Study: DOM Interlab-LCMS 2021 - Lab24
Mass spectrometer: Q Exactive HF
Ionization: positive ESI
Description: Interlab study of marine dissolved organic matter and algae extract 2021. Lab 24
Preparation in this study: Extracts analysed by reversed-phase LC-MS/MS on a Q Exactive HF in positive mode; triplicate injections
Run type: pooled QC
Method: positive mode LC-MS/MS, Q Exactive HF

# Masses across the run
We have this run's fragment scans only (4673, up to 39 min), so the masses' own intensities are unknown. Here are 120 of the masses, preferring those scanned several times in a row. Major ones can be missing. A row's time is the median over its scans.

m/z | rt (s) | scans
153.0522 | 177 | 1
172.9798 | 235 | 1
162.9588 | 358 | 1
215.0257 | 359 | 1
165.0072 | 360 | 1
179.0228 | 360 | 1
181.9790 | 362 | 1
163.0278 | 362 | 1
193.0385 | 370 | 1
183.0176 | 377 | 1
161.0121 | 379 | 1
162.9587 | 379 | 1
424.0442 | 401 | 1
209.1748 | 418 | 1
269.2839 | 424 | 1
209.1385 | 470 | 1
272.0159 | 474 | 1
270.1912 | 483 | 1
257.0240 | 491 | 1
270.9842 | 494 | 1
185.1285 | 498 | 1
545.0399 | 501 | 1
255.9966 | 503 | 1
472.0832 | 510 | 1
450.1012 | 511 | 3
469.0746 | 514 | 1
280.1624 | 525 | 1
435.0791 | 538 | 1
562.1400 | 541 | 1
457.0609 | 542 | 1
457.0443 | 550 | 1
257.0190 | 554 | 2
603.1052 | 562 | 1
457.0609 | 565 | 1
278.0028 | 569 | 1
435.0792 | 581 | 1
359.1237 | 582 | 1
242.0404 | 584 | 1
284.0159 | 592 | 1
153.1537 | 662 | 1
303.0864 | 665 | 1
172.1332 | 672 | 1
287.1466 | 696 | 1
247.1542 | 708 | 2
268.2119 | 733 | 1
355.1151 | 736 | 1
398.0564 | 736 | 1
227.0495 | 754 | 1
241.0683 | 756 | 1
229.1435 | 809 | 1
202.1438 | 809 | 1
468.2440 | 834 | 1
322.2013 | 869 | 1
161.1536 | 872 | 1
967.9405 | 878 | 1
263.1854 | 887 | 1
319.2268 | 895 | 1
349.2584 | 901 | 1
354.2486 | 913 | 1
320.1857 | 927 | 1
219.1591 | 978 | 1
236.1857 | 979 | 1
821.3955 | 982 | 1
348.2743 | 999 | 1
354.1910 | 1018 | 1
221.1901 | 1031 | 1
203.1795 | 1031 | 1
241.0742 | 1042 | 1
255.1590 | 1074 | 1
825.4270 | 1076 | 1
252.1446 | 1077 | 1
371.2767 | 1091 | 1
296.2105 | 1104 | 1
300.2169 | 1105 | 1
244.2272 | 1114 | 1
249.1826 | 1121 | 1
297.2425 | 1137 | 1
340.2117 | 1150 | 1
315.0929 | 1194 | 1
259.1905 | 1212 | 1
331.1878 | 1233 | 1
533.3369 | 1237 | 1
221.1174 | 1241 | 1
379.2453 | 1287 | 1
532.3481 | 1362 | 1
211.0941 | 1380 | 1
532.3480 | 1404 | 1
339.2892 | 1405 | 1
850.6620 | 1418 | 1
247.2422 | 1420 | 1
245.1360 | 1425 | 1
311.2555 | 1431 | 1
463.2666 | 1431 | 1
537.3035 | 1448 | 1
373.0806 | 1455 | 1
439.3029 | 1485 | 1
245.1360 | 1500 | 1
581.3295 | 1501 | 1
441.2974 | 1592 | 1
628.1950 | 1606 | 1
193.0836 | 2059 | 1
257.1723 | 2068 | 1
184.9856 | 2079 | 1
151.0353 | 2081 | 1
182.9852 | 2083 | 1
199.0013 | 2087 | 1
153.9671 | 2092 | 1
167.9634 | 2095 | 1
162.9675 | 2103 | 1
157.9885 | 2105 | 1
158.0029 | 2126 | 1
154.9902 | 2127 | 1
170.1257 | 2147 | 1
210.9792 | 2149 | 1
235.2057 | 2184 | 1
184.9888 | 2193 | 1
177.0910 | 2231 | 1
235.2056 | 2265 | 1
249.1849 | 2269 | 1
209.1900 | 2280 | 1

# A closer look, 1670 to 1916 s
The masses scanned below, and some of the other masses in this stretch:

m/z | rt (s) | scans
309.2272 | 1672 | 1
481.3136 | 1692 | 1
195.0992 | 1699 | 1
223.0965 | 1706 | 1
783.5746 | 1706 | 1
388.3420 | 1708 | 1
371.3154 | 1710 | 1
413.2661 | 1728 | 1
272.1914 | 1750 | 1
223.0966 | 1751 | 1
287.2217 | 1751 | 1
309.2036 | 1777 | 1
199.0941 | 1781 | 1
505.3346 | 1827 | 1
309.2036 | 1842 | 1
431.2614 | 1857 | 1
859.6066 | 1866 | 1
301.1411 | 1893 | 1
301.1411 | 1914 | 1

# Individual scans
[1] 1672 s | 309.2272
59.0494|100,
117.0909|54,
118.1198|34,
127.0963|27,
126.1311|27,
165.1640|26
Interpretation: Likely PPG (5), CC(O)COC(C)COC(C)COC(C)COC(C)CO (C15H32O6, [M+H]+). (p = 0.82).
Peak assignments: m/z 59.0494 C3H7O+ | m/z 117.0909 C6H13O2+ | m/z 165.1640 C12H21+
Ranked candidates for C15H32O6 [M+H]+: PPG (5), CC(O)COC(C)COC(C)COC(C)COC(C)CO, p=0.82 | CC(O)COC(C)COCC(C)OCC(C)OCC(C)O, p=0.05 | something else, p=0.13

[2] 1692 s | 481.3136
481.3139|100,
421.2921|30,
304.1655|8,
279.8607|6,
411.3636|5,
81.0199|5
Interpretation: Neutral losses: C2H4O2 to 421.2921. No formula scored well. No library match.

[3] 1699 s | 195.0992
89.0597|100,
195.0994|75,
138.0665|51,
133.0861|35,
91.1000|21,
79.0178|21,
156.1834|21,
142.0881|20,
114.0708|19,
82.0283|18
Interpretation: By mass alone: 138.0665 C6H8N3O+, 133.0861 C6H13O3+, 89.0597 C4H9O2+. Often a marker: 133.0861 (polyethylene glycol unit), 89.0597 (polyethylene glycol unit); isomers are possible. No formula scored well. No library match.

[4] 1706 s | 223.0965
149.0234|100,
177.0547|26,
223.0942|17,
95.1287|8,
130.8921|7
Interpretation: Tentatively Diethyl phthalate, CCOC(=O)c1ccccc1C(=O)OCC (C12H14O4, [M+H]+). (p = 0.60).
Peak assignments: m/z 149.0234 C8H5O3+ | m/z 177.0547 C10H9O3+ | m/z 223.0942 precursor
Ranked candidates for C12H14O4 [M+H]+: Diethyl phthalate, CCOC(=O)c1ccccc1C(=O)OCC, p=0.60 | Monobutyl phthalate, CCCCOC(=O)c1ccccc1C(=O)O, p=0.03 | something else, p=0.37

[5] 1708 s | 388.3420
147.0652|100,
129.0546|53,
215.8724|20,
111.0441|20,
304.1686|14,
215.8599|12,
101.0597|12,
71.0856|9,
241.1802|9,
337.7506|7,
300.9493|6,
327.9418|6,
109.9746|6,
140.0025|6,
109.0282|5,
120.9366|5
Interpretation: Likely Di(2-ethylhexyl) adipate, CCCCC(CC)COC(=O)CCCCC(=O)OCC(CC)CCCC (C22H42O4, [M+NH4]+). (p = 0.89).
Peak assignments: m/z 71.0856 C5H11+ | m/z 101.0597 C5H9O2+ | m/z 109.0282 C6H5O2+ | m/z 111.0441 C6H7O2+ | m/z 129.0546 C6H9O3+ | m/z 147.0652 C6H11O4+
Ranked candidates for C22H42O4 [M+NH4]+: Di(2-ethylhexyl) adipate, CCCCC(CC)COC(=O)CCCCC(=O)OCC(CC)CCCC, p=0.89 | something else, p=0.11

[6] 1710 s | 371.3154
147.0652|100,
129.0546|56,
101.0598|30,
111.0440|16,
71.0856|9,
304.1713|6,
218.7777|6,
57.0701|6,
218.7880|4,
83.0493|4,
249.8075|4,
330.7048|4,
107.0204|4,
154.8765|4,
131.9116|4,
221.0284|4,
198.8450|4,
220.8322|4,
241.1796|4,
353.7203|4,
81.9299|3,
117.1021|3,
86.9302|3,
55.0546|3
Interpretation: Elutes with scan 5, and the two masses fit one molecule, C22H42O4, as [M+NH4]+ there and [M+H]+ here. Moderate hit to Di(2-ethylhexyl) adipate, C(CCC(=O)OCC(CC)CCCC)CC(=O)OCC(CC)CCCC; C22H42O4 as [M+H]+. The formula is firmer than the structure.
Peak assignments: m/z 55.0546 C4H7+ | m/z 57.0701 C4H9+ | m/z 71.0856 C5H11+ | m/z 101.0598 C5H9O2+ | m/z 111.0440 C6H7O2+ | m/z 129.0546 C6H9O3+ | m/z 147.0652 C6H11O4+ | m/z 241.1796 C14H25O3+

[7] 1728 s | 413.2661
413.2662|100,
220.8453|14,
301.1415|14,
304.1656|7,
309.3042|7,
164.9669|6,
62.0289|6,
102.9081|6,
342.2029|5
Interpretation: Ion formula probably C24H38NaO4+. This scan alone may not settle the call.

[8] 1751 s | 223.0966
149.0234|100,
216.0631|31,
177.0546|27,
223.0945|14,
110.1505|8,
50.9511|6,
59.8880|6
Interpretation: Tentatively Diethyl phthalate, CCOC(=O)c1ccccc1C(=O)OCC (C12H14O4, [M+H]+). (p = 0.61).
Peak assignments: m/z 149.0234 C8H5O3+ | m/z 177.0546 C10H9O3+ | m/z 223.0945 precursor
Ranked candidates for C12H14O4 [M+H]+: Diethyl phthalate, CCOC(=O)c1ccccc1C(=O)OCC, p=0.61 | Monobutyl phthalate, CCCCOC(=O)c1ccccc1C(=O)O, p=0.03 | something else, p=0.36

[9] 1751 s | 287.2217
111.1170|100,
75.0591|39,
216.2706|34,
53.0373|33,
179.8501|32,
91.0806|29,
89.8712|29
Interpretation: Ion formula probably C16H31O4+.

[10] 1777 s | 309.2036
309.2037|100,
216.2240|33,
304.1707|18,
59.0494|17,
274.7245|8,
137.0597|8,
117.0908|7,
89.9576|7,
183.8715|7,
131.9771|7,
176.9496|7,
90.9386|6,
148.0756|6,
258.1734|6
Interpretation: Ion formula probably C16H30NaO4+. Another ion of the same compound would help confirm this.

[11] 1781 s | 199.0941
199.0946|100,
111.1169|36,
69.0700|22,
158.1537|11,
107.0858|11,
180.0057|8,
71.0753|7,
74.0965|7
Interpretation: By mass alone: 69.0700 C5H9+. No formula scored well. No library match.

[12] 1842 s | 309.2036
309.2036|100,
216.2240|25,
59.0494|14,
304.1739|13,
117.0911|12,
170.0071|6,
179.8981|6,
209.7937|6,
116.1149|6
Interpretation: By mass alone: 117.0911 C6H13O2+, 59.0494 C3H7O+. No formula scored well. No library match.

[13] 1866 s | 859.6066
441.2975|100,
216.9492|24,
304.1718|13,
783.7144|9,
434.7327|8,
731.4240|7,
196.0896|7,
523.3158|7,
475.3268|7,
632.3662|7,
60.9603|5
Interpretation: Ion formula probably C52H84NaO8+. Another ion of the same compound would help confirm this. (p = 0.51).
Peak assignments: m/z 441.2975 C26H42NaO4+ | m/z 475.3268 C25H47O8+

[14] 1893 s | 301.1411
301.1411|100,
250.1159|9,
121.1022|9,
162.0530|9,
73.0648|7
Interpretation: Ion formula C16H22NaO4+; adduct and structure open. Another ion of the same compound would help confirm this.

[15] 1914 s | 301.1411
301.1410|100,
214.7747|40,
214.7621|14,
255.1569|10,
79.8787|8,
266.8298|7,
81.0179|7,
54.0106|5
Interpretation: Ion formula C16H22NaO4+; adduct and structure open. Another ion of the same compound would help confirm this.

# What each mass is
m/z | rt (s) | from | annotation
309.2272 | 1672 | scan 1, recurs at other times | likely PPG (5), C15H32O6 [M+H]+, usually a lab contaminant (perhaps background, or a peak's tail)
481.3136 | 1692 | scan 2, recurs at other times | unknown (perhaps background, or a peak's tail)
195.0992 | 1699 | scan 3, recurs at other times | unknown (perhaps background, or a peak's tail)
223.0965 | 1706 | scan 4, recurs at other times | tentatively Diethyl phthalate, C12H14O4 [M+H]+, usually a lab contaminant (perhaps background, or a peak's tail)
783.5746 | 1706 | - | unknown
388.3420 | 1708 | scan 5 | likely Di(2-ethylhexyl) adipate, C22H42O4 [M+NH4]+, usually a lab contaminant
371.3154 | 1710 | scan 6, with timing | probably [M+H]+ of the molecule that gives 388.3420 (likely Di(2-ethylhexyl) adipate), usually a lab contaminant
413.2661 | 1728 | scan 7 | tentatively C24H38NaO4+
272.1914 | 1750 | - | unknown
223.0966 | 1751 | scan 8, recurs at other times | tentatively Diethyl phthalate, C12H14O4 [M+H]+, usually a lab contaminant (perhaps background, or a peak's tail)
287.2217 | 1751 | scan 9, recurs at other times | tentatively C16H31O4+ (perhaps background, or a peak's tail)
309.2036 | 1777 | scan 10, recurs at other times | tentatively C16H30NaO4+ (perhaps background, or a peak's tail)
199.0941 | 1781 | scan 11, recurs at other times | unknown (perhaps background, or a peak's tail)
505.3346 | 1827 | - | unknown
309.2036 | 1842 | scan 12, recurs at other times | unknown (perhaps background, or a peak's tail)
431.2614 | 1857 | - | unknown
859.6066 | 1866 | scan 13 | tentatively C52H84NaO8+
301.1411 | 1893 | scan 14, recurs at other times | probably C16H22NaO4+ (perhaps background, or a peak's tail)
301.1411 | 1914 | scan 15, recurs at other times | probably C16H22NaO4+ (perhaps background, or a peak's tail)

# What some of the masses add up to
- At 1708 s, 2 masses probably come from one molecule, likely Di(2-ethylhexyl) adipate (C22H42O4), usually a lab contaminant: 388.3420 [M+NH4]+ and 371.3154 [M+H]+.